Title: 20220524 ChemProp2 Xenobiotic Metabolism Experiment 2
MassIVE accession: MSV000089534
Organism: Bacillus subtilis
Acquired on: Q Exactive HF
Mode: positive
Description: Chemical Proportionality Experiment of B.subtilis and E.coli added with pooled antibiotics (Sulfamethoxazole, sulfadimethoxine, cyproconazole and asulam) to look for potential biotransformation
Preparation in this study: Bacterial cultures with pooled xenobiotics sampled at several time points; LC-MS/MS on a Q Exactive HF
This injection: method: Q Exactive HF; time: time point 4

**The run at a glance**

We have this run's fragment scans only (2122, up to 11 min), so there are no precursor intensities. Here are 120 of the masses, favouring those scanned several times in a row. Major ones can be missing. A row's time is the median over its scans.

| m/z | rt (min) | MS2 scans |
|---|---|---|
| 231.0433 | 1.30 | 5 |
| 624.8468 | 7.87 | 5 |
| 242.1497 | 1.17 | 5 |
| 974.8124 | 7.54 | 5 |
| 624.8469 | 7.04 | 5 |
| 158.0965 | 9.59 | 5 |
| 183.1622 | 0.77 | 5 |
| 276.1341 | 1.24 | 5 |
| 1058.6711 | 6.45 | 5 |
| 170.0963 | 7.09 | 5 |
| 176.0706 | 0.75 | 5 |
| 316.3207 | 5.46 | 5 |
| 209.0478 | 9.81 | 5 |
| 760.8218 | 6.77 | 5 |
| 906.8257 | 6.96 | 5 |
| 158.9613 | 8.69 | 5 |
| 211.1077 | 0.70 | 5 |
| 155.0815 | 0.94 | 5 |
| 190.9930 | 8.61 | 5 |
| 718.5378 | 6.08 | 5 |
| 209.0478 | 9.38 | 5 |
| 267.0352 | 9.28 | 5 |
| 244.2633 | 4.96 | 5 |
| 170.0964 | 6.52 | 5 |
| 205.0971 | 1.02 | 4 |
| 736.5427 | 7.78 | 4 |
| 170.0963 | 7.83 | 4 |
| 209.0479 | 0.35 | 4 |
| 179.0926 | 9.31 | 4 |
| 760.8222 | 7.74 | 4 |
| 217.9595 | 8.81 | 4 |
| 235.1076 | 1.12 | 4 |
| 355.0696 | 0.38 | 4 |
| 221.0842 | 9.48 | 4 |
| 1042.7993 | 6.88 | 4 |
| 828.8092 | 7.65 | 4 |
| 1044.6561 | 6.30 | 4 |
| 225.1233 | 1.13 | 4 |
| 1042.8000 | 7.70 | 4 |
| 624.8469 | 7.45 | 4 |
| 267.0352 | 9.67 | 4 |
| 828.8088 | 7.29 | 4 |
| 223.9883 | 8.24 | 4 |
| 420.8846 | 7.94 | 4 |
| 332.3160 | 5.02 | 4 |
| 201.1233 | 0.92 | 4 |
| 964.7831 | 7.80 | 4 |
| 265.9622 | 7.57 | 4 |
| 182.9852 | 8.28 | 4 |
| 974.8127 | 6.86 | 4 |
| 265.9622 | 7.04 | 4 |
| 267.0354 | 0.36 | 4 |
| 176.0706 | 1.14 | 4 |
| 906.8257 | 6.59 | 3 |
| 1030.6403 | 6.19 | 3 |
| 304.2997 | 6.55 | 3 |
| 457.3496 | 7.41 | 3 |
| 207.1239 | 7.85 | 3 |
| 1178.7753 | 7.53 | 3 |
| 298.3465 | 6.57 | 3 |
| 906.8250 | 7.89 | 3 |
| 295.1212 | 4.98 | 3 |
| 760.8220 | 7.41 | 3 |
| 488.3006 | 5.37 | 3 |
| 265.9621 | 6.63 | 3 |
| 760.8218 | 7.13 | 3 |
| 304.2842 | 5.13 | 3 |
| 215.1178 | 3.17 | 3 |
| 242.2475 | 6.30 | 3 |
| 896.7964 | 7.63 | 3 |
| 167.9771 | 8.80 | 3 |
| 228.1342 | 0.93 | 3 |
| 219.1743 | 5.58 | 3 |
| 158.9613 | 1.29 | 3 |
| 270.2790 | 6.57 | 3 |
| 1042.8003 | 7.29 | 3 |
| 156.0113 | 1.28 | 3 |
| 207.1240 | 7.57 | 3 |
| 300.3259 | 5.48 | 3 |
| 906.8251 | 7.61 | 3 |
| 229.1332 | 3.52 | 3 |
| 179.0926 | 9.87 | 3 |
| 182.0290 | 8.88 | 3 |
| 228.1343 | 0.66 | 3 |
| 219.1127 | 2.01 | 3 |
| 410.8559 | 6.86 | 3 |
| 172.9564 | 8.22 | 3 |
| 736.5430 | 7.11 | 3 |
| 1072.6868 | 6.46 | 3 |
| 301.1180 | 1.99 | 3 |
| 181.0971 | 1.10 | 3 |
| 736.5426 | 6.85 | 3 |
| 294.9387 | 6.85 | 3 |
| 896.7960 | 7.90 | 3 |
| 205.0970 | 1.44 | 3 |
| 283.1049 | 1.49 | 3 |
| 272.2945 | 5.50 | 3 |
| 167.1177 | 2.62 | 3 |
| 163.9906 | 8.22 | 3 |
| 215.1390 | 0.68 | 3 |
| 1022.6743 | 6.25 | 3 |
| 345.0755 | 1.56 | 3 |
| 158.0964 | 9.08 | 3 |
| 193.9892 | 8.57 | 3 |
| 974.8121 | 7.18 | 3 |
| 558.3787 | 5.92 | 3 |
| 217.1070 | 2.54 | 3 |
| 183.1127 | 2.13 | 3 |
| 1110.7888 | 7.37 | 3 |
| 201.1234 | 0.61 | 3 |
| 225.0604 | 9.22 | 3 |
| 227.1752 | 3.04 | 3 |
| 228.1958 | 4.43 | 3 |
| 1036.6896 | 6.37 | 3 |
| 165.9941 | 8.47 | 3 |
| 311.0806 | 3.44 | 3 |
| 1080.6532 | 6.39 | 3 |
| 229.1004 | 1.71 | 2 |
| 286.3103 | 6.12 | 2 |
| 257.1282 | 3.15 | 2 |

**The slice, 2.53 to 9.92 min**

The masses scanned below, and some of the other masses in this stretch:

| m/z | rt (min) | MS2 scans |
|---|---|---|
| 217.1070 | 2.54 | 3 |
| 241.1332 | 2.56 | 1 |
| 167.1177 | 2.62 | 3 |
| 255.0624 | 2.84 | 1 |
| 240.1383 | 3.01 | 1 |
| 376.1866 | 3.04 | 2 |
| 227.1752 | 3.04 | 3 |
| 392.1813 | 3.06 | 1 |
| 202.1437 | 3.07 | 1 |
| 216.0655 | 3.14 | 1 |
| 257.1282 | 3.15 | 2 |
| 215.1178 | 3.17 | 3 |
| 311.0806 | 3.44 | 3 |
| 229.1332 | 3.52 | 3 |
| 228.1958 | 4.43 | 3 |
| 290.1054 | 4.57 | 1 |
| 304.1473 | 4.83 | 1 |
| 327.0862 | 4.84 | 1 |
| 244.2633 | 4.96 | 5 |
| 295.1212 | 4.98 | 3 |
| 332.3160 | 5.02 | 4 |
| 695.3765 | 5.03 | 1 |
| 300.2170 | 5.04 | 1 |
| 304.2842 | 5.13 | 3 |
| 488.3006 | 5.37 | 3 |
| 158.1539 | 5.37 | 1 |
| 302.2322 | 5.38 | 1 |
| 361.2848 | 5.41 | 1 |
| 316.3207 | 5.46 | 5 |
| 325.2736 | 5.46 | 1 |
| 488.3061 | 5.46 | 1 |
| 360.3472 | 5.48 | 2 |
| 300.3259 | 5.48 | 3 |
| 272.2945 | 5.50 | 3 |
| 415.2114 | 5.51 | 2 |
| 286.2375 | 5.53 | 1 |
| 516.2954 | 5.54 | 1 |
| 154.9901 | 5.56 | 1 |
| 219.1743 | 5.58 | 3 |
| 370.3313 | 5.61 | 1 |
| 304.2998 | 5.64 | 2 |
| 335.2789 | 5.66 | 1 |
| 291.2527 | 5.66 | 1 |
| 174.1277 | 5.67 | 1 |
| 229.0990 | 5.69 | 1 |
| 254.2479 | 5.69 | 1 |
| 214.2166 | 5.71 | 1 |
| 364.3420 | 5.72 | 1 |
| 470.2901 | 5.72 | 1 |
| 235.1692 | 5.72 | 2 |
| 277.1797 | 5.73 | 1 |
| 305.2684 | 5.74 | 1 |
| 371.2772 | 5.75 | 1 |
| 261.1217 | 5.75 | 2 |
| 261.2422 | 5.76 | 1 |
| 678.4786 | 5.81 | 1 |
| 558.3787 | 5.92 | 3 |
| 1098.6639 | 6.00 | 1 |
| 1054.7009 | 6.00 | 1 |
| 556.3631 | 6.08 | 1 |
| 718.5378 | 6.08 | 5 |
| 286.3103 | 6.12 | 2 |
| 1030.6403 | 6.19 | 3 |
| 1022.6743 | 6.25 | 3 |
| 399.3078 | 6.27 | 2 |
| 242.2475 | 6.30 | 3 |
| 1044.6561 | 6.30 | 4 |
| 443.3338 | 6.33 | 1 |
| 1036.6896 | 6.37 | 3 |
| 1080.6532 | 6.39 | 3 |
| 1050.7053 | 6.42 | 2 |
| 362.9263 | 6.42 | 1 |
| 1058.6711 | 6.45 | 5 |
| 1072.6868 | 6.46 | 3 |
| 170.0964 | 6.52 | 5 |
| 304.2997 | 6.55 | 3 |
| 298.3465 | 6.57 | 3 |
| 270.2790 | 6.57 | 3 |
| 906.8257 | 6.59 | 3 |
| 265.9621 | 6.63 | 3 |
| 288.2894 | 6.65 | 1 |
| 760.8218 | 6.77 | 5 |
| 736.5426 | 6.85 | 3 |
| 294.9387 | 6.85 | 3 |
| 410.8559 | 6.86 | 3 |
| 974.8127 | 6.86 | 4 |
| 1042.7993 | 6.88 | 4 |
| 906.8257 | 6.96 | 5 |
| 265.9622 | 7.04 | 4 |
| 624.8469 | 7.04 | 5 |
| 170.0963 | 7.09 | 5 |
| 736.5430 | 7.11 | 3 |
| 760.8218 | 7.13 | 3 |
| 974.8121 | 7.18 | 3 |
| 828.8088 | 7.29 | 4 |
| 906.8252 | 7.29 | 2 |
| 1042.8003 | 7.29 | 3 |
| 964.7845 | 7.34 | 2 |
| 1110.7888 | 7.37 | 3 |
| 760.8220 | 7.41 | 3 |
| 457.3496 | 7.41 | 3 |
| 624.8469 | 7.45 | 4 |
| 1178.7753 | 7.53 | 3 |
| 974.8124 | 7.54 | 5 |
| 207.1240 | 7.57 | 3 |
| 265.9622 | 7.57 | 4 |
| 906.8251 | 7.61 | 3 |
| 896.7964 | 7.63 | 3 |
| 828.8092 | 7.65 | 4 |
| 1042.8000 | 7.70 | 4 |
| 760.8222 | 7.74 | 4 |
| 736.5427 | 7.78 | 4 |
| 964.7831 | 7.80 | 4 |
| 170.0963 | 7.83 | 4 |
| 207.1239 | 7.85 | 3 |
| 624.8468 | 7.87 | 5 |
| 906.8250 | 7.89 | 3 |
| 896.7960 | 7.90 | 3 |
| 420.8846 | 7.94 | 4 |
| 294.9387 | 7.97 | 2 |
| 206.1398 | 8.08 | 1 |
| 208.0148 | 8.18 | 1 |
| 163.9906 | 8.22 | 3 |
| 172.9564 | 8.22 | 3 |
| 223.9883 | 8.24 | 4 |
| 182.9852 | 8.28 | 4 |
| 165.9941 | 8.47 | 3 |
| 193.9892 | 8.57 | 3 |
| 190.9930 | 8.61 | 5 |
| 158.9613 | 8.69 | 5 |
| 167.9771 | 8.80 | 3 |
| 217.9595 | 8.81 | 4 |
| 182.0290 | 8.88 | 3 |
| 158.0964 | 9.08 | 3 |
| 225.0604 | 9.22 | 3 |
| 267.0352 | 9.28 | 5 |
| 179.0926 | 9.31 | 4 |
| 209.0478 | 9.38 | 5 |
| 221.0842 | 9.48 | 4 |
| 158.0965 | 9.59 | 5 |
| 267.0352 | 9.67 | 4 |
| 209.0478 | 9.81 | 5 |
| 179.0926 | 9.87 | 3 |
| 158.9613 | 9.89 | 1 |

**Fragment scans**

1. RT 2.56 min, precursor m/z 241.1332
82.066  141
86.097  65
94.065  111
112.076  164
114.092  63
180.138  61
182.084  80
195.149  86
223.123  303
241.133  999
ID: Ion C15H17N2O+, likely [M+H]+ of C15H16N2O; structure open.
Assigned peaks:
  241.133 precursor
  223.123 C15H15N2+
  182.084 C12H10N2+•
  114.092 C6H12NO+
  112.076 C6H10NO+
  94.065 C6H8N+
  86.097 C5H12N+
  82.066 C5H8N+
Structure candidates for C15H16N2O [M+H]+, most likely first:
  4-(9H-pyrido[3,4-b]indol-1-yl)butan-1-ol, OCCCCc1nccc2c1[nH]c1ccccc12 (22%)
  CC(O)CCc1nccc2c1[nH]c1ccccc12 (in silico) (3%)
  2-methyl-3-(9H-pyrido[3,4-b]indol-1-yl)propan-1-ol, CC(CO)Cc1nccc2c1[nH]c1ccccc12 (3%)
  not listed (72%)

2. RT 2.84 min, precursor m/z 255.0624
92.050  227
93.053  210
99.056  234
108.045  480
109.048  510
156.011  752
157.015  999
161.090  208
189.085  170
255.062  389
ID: Ion C10H12N3O3S+, likely [M+H]+ of C10H11N3O3S; structure open. Class: Benzene and substituted derivatives. What was isolated is the M+1 isotope of that ion.

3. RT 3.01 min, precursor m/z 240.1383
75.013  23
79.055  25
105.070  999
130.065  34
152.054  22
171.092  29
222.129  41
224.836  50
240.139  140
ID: The ion is C16H18NO+.
Assigned peaks:
  240.139 precursor
  105.070 C8H9+

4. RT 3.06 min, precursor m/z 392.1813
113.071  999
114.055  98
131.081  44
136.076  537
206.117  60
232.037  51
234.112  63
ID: Tentative composition C19H26N3O6+.
Assigned peaks:
  234.112 C13H16NO3+
  206.117 C12H16NO2+
  136.076 C8H10NO+
  131.081 C5H11N2O2+
  114.055 C5H8NO2+
  113.071 C5H9N2O+

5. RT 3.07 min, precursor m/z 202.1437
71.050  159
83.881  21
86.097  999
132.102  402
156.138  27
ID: Ion C10H20NO3+, likely [M+H]+ of C10H19NO3; structure open. Class: Carboxylic acids and derivatives.
Assigned peaks:
  132.102 C6H14NO2+
  86.097 C5H12N+
  71.050 C4H7O+

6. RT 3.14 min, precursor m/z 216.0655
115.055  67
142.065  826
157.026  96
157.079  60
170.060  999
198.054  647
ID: Ion C12H10NO3+, likely [M+H]+ of C12H9NO3; structure open.
Assigned peaks:
  198.054 C12H8NO2+
  170.060 C11H8NO+
  142.065 C10H8N+
  115.055 C9H7+

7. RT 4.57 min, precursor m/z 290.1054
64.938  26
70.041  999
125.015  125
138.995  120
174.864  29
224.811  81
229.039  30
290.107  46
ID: Ion C15H17ClN3O+, likely [M+H]+ of C15H16ClN3O; structure open. Class: Benzene and substituted derivatives.
Assigned peaks:
  290.107 precursor
  138.995 C7H4ClO+
  125.015 C7H6Cl+

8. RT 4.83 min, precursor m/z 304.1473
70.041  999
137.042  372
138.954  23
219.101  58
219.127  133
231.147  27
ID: Fragments with one fitting formula: 70.041 C2H4N3+. Formula candidates: C16H22N3OS+, score 0.86. Top candidate: [M+H]+ of C16H21N3OS.

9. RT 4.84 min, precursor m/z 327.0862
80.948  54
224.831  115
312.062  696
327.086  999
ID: Ion C18H15O6+, likely [M+H]+ of C18H14O6; structure open.
Assigned peaks:
  327.086 precursor
  312.062 C17H12O6+•
Structure candidates for C18H14O6 [M+H]+, most likely first:
  COc1ccc(-c2cc(=O)c3c(OC)c4c(cc3o2)OCO4)cc1 (in silico) (15%)
  not listed (85%)

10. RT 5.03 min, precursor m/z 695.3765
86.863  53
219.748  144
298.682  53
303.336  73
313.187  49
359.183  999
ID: Formula candidates: C38H56NaO10+, score 0.20.

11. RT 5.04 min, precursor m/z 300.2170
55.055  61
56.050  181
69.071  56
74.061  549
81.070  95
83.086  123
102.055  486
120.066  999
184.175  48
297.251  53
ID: Ion C16H30NO4+, likely [M+H]+ of C16H29NO4; structure open.
Assigned peaks:
  120.066 C4H10NO3+
  102.055 C4H8NO2+
  83.086 C6H11+
  81.070 C6H9+
  74.061 C3H8NO+
  69.071 C5H9+
  56.050 C3H6N+
  55.055 C4H7+

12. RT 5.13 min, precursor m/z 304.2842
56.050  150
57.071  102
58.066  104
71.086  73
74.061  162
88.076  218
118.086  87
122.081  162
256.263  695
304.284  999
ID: The ion is C17H38NO3+. Class: Organonitrogen compounds.
Assigned peaks:
  304.284 precursor
  256.263 C16H34NO+
  122.081 C4H12NO3+
  118.086 C5H12NO2+
  88.076 C4H10NO+
  74.061 C3H8NO+
  71.086 C5H11+
  58.066 C3H8N+
  57.071 C4H9+
  56.050 C3H6N+

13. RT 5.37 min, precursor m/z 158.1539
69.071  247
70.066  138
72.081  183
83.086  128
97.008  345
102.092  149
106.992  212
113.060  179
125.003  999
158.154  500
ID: Ion C9H20NO+, likely [M+H]+ of C9H19NO; structure open.

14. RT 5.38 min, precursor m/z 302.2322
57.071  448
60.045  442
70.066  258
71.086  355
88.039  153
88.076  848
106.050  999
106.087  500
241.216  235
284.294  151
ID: Tentatively Ser-C13:0, CCCCCCCCCCCCC(=O)NC(CO)C(=O)O or a related isomer (C16H31NO4, [M+H]+). This structure is predicted, not taken from a compound database.
Assigned peaks:
  241.216 C15H29O2+
  106.087 C4H12NO2+
  106.050 C3H8NO3+
  88.076 C4H10NO+
  88.039 C3H6NO2+
  71.086 C5H11+
  70.066 C4H8N+
  60.045 C2H6NO+
  57.071 C4H9+

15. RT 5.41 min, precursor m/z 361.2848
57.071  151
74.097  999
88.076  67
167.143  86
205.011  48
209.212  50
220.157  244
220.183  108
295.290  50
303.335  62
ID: Formula candidates: C22H37N2O2+, score 0.57. Top candidate: [M+H]+ of C22H36N2O2. Under C22H37N2O2+: assigned ions: 167.143 C11H19O+, 88.076 C4H10NO+, 74.097 C4H12N+, 57.071 C4H9+.

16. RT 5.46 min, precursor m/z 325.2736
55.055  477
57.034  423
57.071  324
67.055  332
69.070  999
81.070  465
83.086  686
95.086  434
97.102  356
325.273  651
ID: Ion C20H37O3+, likely [M+H-H2O]+ of C20H38O4; structure open. Class: Glycerolipids.
Assigned peaks:
  325.273 precursor
  97.102 C7H13+
  95.086 C7H11+
  83.086 C6H11+
  81.070 C6H9+
  69.070 C5H9+
  67.055 C5H7+
  57.071 C4H9+
  57.034 C3H5O+
  55.055 C4H7+

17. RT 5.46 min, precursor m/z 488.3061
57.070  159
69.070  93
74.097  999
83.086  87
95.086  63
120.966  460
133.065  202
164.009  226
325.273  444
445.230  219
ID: Fragments with one fitting formula: 95.086 C7H11+, 83.086 C6H11+, 74.097 C4H12N+, 69.070 C5H9+.

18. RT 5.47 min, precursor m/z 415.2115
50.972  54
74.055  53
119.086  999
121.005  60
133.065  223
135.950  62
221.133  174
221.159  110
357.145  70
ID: Tentative composition C24H31O6+.
Assigned peaks:
  221.133 C17H17+
  133.065 C9H9O+
  119.086 C9H11+

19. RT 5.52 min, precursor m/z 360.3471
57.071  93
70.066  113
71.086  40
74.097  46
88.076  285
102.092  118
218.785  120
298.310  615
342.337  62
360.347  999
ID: Ion C21H46NO3+, likely [M+H]+ of C21H45NO3; structure open. Class: Organonitrogen compounds.
Assigned peaks:
  360.347 precursor
  342.337 C21H44NO2+
  298.310 C19H40NO+
  102.092 C5H12NO+
  88.076 C4H10NO+
  74.097 C4H12N+
  71.086 C5H11+
  70.066 C4H8N+
  57.071 C4H9+
Structure candidates for C21H45NO3 [M+H]+, most likely first:
  CCCCCCCCCCCCCCCN(CCO)CCOCCO (in silico) (22%)
  not listed (78%)

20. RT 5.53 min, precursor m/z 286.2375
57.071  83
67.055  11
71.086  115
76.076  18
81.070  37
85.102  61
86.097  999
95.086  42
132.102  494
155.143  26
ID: Tentatively 2-(decanoylamino)hexanoic acid, CCCCCCCCCC(=O)NC(CCCC)C(=O)O or a related isomer (C16H31NO3, [M+H]+). Class: Carboxylic acids and derivatives.
Assigned peaks:
  132.102 C6H14NO2+
  95.086 C7H11+
  86.097 C5H12N+
  85.102 C6H13+
  71.086 C5H11+
  57.071 C4H9+

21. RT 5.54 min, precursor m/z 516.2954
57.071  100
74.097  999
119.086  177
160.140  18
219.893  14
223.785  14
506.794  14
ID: Formula candidates: C29H42NO7+, score 0.63. Under C29H42NO7+: fragments: 119.086 C9H11+, 74.097 C4H12N+, 57.071 C4H9+.

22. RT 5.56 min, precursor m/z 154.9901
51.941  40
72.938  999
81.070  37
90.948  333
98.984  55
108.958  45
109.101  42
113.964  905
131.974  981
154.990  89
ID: Likely inorganic or metal-containing ion.

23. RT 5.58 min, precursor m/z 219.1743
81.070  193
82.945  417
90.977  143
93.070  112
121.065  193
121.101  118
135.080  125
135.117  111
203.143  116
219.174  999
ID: The ion is C15H23O+.
Assigned peaks:
  219.174 precursor
  203.143 C14H19O+
  135.117 C10H15+
  135.080 C9H11O+
  121.101 C9H13+
  121.065 C8H9O+
  93.070 C7H9+
  81.070 C6H9+

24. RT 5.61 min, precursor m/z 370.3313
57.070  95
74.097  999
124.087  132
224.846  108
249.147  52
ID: The ion is C22H44NO3+.
Assigned peaks:
  74.097 C4H12N+
  57.070 C4H9+

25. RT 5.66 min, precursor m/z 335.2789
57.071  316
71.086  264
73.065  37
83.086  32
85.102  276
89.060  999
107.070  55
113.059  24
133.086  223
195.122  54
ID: Tentatively 2-[2-[2-(2-decoxyethoxy)ethoxy]ethoxy]ethanol, CCCCCCCCCCOCCOCCOCCOCCO or a related isomer (C18H38O5, [M+H]+). Class: Organooxygen compounds.
Assigned peaks:
  195.122 C8H19O5+
  107.070 C4H11O3+
  85.102 C6H13+
  71.086 C5H11+
  57.071 C4H9+

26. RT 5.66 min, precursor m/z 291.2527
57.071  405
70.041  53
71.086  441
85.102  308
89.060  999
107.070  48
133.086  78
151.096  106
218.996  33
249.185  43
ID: Tentatively 2-[2-(2-decoxyethoxy)ethoxy]ethanol, CCCCCCCCCCOCCOCCOCCO or a related isomer (C16H34O4, [M+H]+). Class: Organooxygen compounds.
Assigned peaks:
  151.096 C6H15O4+
  107.070 C4H11O3+
  85.102 C6H13+
  71.086 C5H11+
  57.071 C4H9+

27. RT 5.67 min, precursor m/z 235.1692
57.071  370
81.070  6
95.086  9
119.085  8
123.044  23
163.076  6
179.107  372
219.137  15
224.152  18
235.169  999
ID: Likely 3,5-Ditert-butyl-4-hydroxybenzaldehyde, CC(C)(C)c1cc(C=O)cc(C(C)(C)C)c1O (C15H22O2, [M+H]+).
Assigned peaks:
  235.169 precursor
  179.107 C11H15O2+
  123.044 C7H7O2+
  57.071 C4H9+
Structure candidates for C15H22O2 [M+H]+, most likely first:
  3,5-Ditert-butyl-4-hydroxybenzaldehyde, CC(C)(C)c1cc(C=O)cc(C(C)(C)C)c1O (88%)
  3,5-Di-tert-butylsalicylaldehyde, CC(C)(C)c1cc(C=O)c(O)c(C(C)(C)C)c1 (6%)
  not listed (6%)

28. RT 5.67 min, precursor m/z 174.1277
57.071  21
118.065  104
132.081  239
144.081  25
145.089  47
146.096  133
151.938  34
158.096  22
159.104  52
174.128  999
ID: Likely 2,2,4-Trimethyl-1,2-dihydroquinoline, CC1=CC(C)(C)Nc2ccccc21 (C12H15N, [M+H]+). Class: Quinolines and derivatives.
Assigned peaks:
  174.128 precursor
  159.104 C11H13N+•
  158.096 C11H12N+
  146.096 C10H12N+
  145.089 C10H11N+•
  144.081 C10H10N+
  132.081 C9H10N+
  118.065 C8H8N+
  57.071 C4H9+
Structure candidates for C12H15N [M+H]+, most likely first:
  2,2,4-Trimethyl-1,2-dihydroquinoline, CC1=CC(C)(C)Nc2ccccc21 (85%)
  not listed (15%)

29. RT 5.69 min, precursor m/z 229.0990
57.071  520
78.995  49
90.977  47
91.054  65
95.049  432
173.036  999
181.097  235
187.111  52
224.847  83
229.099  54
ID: Ion C11H18O3P+, likely [M+H]+ of C11H17O3P; structure open. Class: Benzene and substituted derivatives.
Assigned peaks:
  229.099 precursor
  173.036 C7H10O3P+
  91.054 C7H7+
  57.071 C4H9+
Structure candidates for C11H17O3P [M+H]+, most likely first:
  (4-tert-butylphenoxy)-methylphosphinic acid, CC(C)(C)c1ccc(OP(C)(=O)O)cc1 (10%)
  [butoxy(methyl)phosphoryl]oxybenzene, CCCCOP(C)(=O)Oc1ccccc1 (5%)
  not listed (85%)

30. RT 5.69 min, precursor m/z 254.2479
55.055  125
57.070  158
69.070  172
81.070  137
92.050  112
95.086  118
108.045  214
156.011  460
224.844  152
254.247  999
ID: The ion is C16H32NO+.

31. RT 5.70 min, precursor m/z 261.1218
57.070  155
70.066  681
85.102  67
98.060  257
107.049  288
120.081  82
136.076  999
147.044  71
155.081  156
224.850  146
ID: Fragments with one fitting formula: 136.076 C8H10NO+, 120.081 C8H10N+, 107.049 C7H7O+, 98.060 C5H8NO+, 85.102 C6H13+, 57.070 C4H9+. Often a marker: 136.076 (tyrosine immonium); isomers are possible.

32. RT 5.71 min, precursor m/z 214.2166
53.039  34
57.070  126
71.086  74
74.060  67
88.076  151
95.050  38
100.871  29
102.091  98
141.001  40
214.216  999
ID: Ion C13H28NO+, likely [M+H]+ of C13H27NO; structure open.
Assigned peaks:
  214.216 precursor
  102.091 C5H12NO+
  88.076 C4H10NO+
  74.060 C3H8NO+
  71.086 C5H11+
  57.070 C4H9+
  53.039 C4H5+
Structure candidates for C13H27NO [M+H]+, most likely first:
  Tridecanamide, CCCCCCCCCCCCC(N)=O (50%)
  not listed (50%)

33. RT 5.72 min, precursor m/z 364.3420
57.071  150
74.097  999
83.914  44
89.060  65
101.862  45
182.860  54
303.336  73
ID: Fragments with one fitting formula: 89.060 C4H9O2+, 74.097 C4H12N+.

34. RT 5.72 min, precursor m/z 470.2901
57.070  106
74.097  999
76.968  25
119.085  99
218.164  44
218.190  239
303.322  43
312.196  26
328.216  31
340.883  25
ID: Fragments with one fitting formula: 119.085 C9H11+, 74.097 C4H12N+, 57.070 C4H9+.

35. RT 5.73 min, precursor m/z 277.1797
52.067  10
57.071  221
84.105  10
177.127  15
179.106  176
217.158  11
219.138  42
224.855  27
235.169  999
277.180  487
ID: Tentatively (2,6-ditert-butyl-4-formylphenyl) acetate, CC(=O)Oc1c(C(C)(C)C)cc(C=O)cc1C(C)(C)C or a related isomer (C17H24O3, [M+H]+).
Assigned peaks:
  277.180 precursor
  235.169 C15H23O2+
  219.138 C14H19O2+
  179.106 C11H15O2+
  57.071 C4H9+
Structure candidates for C17H24O3 [M+H]+, most likely first:
  (2,6-ditert-butyl-4-formylphenyl) acetate, CC(=O)Oc1c(C(C)(C)C)cc(C=O)cc1C(C)(C)C (31%)
  (2,4-ditert-butyl-6-formylphenyl) acetate, CC(=O)Oc1c(C=O)cc(C(C)(C)C)cc1C(C)(C)C (5%)
  (3,6-ditert-butyl-2-formylphenyl) acetate, CC(=O)Oc1c(C(C)(C)C)ccc(C(C)(C)C)c1C=O (3%)
  CC(=O)OC=C1C=C(C(C)(C)C)C(=O)C(C(C)(C)C)=C1 (3%)
  not listed (58%)

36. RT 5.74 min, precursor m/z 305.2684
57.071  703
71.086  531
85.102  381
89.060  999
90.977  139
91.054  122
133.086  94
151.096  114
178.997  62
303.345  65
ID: Tentatively 2-[2-(2-undecoxyethoxy)ethoxy]ethanol, CCCCCCCCCCCOCCOCCOCCO or a related isomer (C17H36O4, [M+H]+). Class: Organooxygen compounds.
Assigned peaks:
  151.096 C6H15O4+
  91.054 C7H7+
  85.102 C6H13+
  71.086 C5H11+
  57.071 C4H9+

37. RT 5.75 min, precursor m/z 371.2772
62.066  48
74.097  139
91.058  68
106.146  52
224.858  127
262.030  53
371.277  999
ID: Likely siloxane background ion. This scan alone may not settle the call.

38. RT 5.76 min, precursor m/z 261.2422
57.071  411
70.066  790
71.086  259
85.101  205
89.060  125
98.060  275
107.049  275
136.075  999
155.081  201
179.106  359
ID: Fragments with one fitting formula: 89.060 C4H9O2+, 85.101 C6H13+, 71.086 C5H11+.

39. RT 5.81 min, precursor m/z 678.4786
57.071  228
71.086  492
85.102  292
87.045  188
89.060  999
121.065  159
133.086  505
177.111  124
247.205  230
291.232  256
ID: Ion C35H68NO11+, likely [M+NH4]+ of C35H64O11; structure open. Class: Phenol ethers.
Assigned peaks:
  291.232 C19H31O2+
  247.205 C17H27O+
  177.111 C8H17O4+
  133.086 C6H13O3+
  121.065 C8H9O+
  89.060 C4H9O2+
  87.045 C4H7O2+
  85.102 C6H13+
  71.086 C5H11+
  57.071 C4H9+
Structure candidates for C35H64O11 [M+NH4]+, most likely first:
  CCCCCCCCCc1ccc(OCCOCCOCCOCCOCCOCCOCCOCCOCCOCCO)cc1 (29%)
  CCCCCCC(C)(C)c1ccc(OCCOCCOCCOCCOCCOCCOCCOCCOCCOCCO)cc1 (14%)
  CC(C)C(C)CC(C)(C)c1ccc(OCCOCCOCCOCCOCCOCCOCCOCCOCCOCCO)cc1 (6%)
  CC(C)CCCCCCc1ccc(OCCOCCOCCOCCOCCOCCOCCOCCOCCOCCO)cc1 (3%)
  not listed (48%)

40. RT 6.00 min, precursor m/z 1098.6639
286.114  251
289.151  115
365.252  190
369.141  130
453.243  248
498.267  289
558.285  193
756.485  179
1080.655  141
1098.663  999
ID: Mass differences fit H2O to 1080.655.

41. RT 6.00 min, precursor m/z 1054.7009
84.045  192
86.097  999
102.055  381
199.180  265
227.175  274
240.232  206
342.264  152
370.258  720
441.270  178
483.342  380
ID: Tentatively CCC(C)CCCCCCCCC(O)CC(=O)NC(CCC(=O)O)C(=O)NC(CC(C)C)C(=O)NC(CC(C)C)C(=O)NC(C(=O)NC(CC(=O)O)C(=O)NC(CC(C)C)C(=O)NC(CC(C)C)C(=O)O)C(C)C or a related isomer (C53H95N7O14, [M+H]+). Class: Carboxylic acids and derivatives.
Assigned peaks:
  483.342 C26H47N2O6+
  370.258 C20H36NO5+
  342.264 C19H36NO4+
  240.232 C15H30NO+
  227.175 C12H23N2O2+
  199.180 C11H23N2O+
  102.055 C4H8NO2+
  86.097 C5H12N+
  84.045 C4H6NO+
Structure candidates for C53H95N7O14 [M+H]+, most likely first:
  CCC(C)CCCCCCCCC(O)CC(=O)NC(CCC(=O)O)C(=O)NC(CC(C)C)C(=O)NC(CC(C)C)C(=O)NC(C(=O)NC(CC(=O)O)C(=O)NC(CC(C)C)C(=O)NC(CC(C)C)C(=O)O)C(C)C (19%)
  CC(C)CCCCCCCCCC(O)CC(=O)NC(CCC(=O)O)C(=O)NC(CC(C)C)C(=O)NC(CC(C)C)C(=O)NC(C(=O)NC(CC(=O)O)C(=O)NC(CC(C)C)C(=O)NC(CC(C)C)C(=O)O)C(C)C (12%)
  Gageostatin B, CCC(C)CC(C)CCCCCC(O)CC(=O)NC(CCC(=O)O)C(=O)NC(CC(C)C)C(=O)NC(CC(C)C)C(=O)NC(C(=O)NC(CC(=O)O)C(=O)NC(CC(C)C)C(=O)NC(CC(C)C)C(=O)O)C(C)C (5%)
  not listed (64%)

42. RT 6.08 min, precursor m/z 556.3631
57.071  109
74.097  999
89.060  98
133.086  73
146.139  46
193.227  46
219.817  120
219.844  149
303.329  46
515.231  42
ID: Fragments with one fitting formula: 133.086 C6H13O3+, 89.060 C4H9O2+, 74.097 C4H12N+. Formula candidates: C33H50NO6+, score 0.45.

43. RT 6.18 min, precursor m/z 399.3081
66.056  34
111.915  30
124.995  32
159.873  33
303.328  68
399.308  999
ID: The ion is C21H44NaO5+. Another ion of the same compound would help confirm this.

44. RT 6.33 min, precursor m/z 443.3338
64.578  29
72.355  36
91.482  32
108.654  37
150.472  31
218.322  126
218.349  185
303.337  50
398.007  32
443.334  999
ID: Tentative composition C23H48NaO6+. Another ion of the same compound would help confirm this.

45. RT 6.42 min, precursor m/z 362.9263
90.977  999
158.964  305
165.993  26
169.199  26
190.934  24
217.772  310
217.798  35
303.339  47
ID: Likely salt cluster ion.

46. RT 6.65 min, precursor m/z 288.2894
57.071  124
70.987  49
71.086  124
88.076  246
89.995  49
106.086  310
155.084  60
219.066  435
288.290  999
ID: The ion is C17H38NO2+.
Assigned peaks:
  288.290 precursor
  106.086 C4H12NO2+
  88.076 C4H10NO+
  71.086 C5H11+
  57.071 C4H9+

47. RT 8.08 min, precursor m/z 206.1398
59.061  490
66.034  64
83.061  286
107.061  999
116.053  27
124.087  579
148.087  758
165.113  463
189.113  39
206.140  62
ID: The ion is C10H16N5+.
Assigned peaks:
  206.140 precursor
  165.113 C8H13N4+
  148.087 C8H10N3+
  124.087 C6H10N3+
  107.061 C6H7N2+
  83.061 C4H7N2+
  66.034 C4H4N+
  59.061 C2H7N2+

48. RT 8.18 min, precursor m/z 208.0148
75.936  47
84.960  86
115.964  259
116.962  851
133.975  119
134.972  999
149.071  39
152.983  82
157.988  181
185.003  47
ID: Likely inorganic or metal-containing ion.

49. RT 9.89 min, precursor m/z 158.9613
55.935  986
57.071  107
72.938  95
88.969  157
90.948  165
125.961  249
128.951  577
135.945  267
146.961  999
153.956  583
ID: Likely salt cluster ion.

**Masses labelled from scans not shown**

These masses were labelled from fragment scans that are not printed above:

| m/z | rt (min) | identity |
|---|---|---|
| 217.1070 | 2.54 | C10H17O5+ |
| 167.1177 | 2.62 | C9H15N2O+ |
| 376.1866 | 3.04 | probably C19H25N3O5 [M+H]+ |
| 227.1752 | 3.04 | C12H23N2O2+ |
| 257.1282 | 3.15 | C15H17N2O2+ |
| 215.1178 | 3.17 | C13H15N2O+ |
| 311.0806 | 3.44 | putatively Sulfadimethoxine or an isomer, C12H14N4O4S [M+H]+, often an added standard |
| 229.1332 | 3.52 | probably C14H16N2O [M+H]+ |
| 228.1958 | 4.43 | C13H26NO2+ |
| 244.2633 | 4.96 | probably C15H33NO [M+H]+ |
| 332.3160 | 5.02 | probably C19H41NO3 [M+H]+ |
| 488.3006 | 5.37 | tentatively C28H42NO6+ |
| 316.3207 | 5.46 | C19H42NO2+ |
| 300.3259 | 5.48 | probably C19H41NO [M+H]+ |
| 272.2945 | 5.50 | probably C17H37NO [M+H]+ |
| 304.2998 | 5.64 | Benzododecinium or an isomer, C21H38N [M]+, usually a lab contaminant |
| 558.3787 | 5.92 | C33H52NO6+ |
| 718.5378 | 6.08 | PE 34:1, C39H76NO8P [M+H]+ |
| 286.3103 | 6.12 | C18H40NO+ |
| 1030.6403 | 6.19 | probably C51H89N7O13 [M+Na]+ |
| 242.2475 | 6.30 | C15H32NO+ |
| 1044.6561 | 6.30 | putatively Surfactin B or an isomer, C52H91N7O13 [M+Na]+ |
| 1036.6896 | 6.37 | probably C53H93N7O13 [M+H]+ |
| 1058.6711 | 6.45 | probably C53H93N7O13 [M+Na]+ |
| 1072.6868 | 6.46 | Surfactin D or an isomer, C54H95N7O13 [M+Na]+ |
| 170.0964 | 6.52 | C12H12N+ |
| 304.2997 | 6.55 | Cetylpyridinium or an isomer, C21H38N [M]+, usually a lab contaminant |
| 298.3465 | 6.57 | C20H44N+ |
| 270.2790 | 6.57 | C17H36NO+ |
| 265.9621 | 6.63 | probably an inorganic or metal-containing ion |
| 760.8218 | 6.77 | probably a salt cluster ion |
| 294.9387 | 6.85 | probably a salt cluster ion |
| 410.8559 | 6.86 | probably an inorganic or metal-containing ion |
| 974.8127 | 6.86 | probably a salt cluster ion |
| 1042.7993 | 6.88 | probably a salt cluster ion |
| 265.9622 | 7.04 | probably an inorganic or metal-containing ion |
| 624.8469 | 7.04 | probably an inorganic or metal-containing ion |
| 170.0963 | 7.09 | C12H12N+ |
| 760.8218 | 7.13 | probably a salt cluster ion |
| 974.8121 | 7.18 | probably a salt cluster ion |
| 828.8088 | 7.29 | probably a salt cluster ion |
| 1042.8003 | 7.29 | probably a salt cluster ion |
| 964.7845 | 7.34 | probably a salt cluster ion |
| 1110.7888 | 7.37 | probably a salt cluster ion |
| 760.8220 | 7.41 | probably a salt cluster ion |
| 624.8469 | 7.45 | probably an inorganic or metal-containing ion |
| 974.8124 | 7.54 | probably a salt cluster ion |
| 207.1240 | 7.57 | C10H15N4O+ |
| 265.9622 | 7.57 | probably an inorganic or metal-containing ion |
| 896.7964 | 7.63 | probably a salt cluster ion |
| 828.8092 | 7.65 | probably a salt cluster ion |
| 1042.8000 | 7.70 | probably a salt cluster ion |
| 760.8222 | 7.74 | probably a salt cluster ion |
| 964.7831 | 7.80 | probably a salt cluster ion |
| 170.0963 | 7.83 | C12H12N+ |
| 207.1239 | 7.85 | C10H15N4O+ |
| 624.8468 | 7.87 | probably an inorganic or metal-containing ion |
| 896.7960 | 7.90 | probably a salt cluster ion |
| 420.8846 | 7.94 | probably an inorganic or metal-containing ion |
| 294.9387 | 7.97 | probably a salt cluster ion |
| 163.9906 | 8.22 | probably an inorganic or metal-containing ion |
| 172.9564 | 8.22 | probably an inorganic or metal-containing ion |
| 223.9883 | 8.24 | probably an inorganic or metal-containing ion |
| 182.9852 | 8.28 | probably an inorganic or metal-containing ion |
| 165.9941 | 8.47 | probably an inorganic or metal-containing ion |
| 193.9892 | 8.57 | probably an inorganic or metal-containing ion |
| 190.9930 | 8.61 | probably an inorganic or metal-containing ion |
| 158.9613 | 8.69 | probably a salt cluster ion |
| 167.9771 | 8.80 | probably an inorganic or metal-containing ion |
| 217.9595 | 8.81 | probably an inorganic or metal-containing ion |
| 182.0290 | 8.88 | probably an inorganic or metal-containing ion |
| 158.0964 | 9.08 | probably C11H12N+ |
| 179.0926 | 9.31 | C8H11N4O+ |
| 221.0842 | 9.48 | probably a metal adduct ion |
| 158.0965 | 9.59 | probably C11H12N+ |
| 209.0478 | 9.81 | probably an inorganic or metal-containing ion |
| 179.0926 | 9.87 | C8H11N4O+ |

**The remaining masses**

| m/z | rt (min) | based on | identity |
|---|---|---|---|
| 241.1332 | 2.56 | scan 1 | probably C15H16N2O [M+H]+ |
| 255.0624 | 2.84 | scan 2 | perhaps an isotope peak of C10H12N3O3S+ |
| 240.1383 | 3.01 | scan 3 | C16H18NO+ |
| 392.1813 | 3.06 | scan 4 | tentatively C19H26N3O6+ |
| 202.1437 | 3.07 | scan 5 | probably C10H19NO3 [M+H]+ |
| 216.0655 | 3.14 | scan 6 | probably C12H9NO3 [M+H]+ |
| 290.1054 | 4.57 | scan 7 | probably C15H16ClN3O [M+H]+ |
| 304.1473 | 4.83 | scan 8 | unassigned |
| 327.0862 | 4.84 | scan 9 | probably C18H14O6 [M+H]+ |
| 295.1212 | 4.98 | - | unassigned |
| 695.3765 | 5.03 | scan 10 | unassigned |
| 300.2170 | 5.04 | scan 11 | probably C16H29NO4 [M+H]+ |
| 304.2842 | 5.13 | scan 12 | C17H38NO3+ |
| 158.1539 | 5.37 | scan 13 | probably C9H19NO [M+H]+ |
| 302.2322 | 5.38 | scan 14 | tentatively Ser-C13:0 or an isomer, C16H31NO4 [M+H]+ |
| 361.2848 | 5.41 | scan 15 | unassigned |
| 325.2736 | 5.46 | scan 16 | probably C20H38O4 [M+H-H2O]+ |
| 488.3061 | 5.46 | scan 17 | unassigned |
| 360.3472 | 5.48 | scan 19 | probably C21H45NO3 [M+H]+ |
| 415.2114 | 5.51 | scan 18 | tentatively C24H31O6+ |
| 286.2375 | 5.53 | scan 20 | tentatively 2-(decanoylamino)hexanoic acid or an isomer, C16H31NO3 [M+H]+ |
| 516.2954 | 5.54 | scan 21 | unassigned |
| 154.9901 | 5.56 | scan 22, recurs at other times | probably an inorganic or metal-containing ion (perhaps background, or a peak's tail) |
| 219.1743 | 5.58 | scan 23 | C15H23O+ |
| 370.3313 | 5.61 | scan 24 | C22H44NO3+ |
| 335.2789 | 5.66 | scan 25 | tentatively 2-[2-[2-(2-decoxyethoxy)ethoxy]ethoxy]ethanol or an isomer, C18H38O5 [M+H]+, usually a lab contaminant |
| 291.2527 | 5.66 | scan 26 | tentatively 2-[2-(2-decoxyethoxy)ethoxy]ethanol or an isomer, C16H34O4 [M+H]+, usually a lab contaminant |
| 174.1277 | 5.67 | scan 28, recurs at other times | likely 2,2,4-Trimethyl-1,2-dihydroquinoline, C12H15N [M+H]+, usually a lab contaminant (perhaps background, or a peak's tail) |
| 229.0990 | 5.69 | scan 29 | probably C11H17O3P [M+H]+ |
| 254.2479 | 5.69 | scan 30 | probably C16H32NO+ |
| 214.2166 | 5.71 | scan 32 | probably C13H27NO [M+H]+ |
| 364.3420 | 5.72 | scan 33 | unassigned |
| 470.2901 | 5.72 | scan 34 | unassigned |
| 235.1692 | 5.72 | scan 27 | likely 3,5-Ditert-butyl-4-hydroxybenzaldehyde, C15H22O2 [M+H]+, usually a lab contaminant |
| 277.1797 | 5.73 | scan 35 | tentatively (2,6-ditert-butyl-4-formylphenyl) acetate or an isomer, C17H24O3 [M+H]+, usually a lab contaminant |
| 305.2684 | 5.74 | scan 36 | tentatively 2-[2-(2-undecoxyethoxy)ethoxy]ethanol or an isomer, C17H36O4 [M+H]+, usually a lab contaminant |
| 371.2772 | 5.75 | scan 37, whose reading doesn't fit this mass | unassigned |
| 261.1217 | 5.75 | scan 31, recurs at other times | unassigned (perhaps background, or a peak's tail) |
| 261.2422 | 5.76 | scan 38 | unassigned |
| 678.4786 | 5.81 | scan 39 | probably C35H64O11 [M+NH4]+, in a PEG-type series, so probably a contaminant |
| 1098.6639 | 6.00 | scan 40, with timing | probably [M+2Na-H]+ of the molecule that gives 1054.7009 (C53H95N7O14) |
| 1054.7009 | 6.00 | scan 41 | tentatively CCC(C)CCCCCCCCC(O)CC(=O)NC(CCC(=O)O)C(=O)NC(CC(C)C)C(=O)NC(CC(C)C)C(=O)NC(C(=O)NC(CC(=O)O)C(=O)NC(CC(C)C)C(=O)NC(CC(C)C)C(=O)O)C(C)C or an isomer, C53H95N7O14 [M+H]+ |
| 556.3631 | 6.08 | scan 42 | unassigned |
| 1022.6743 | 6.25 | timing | probably [M+H]+ of the molecule that gives 1044.6561 (putatively Surfactin B or an isomer) |
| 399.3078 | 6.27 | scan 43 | probably C21H44NaO5+ |
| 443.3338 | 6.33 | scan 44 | tentatively C23H48NaO6+ |
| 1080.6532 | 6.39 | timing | probably [M+2Na-H]+ of the molecule that gives 1036.6896 (C53H93N7O13) |
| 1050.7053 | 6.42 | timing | probably [M+H]+ of the molecule that gives 1072.6868 (Surfactin D or an isomer) |
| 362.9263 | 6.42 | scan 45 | probably a salt cluster ion |
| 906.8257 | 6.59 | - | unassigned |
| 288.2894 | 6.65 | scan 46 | C17H38NO2+ |
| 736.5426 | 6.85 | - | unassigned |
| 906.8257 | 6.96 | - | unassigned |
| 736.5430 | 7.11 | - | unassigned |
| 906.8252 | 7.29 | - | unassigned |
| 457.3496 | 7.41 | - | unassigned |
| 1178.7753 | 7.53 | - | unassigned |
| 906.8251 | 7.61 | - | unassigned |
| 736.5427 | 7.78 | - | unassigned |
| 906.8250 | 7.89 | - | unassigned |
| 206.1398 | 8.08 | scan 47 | C10H16N5+ |
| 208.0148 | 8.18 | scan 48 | probably an inorganic or metal-containing ion |
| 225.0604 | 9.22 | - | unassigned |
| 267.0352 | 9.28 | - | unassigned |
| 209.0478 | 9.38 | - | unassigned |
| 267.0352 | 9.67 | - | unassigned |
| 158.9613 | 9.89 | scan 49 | probably a salt cluster ion |

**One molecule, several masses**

- At 6.00 min, 2 masses probably come from one molecule, tentatively CCC(C)CCCCCCCCC(O)CC(=O)NC(CCC(=O)O)C(=O)NC(CC(C)C)C(=O)NC(CC(C)C)C(=O)NC(C(=O)NC(CC(=O)O)C(=O)NC(CC(C)C)C(=O)NC(CC(C)C)C(=O)O)C(C)C or an isomer (C53H95N7O14): 1054.7009 [M+H]+ and 1098.6639 [M+2Na-H]+.
- At 6.30 min, 2 masses probably come from one molecule, putatively Surfactin B or an isomer (C52H91N7O13): 1044.6561 [M+Na]+ and 1022.6743 [M+H]+.
- At 6.37 min, 2 masses probably come from one molecule, C53H93N7O13: 1036.6896 [M+H]+ and 1080.6532 [M+2Na-H]+.
- At 6.46 min, 2 masses probably come from one molecule, Surfactin D or an isomer (C54H95N7O13): 1072.6868 [M+Na]+ and 1050.7053 [M+H]+.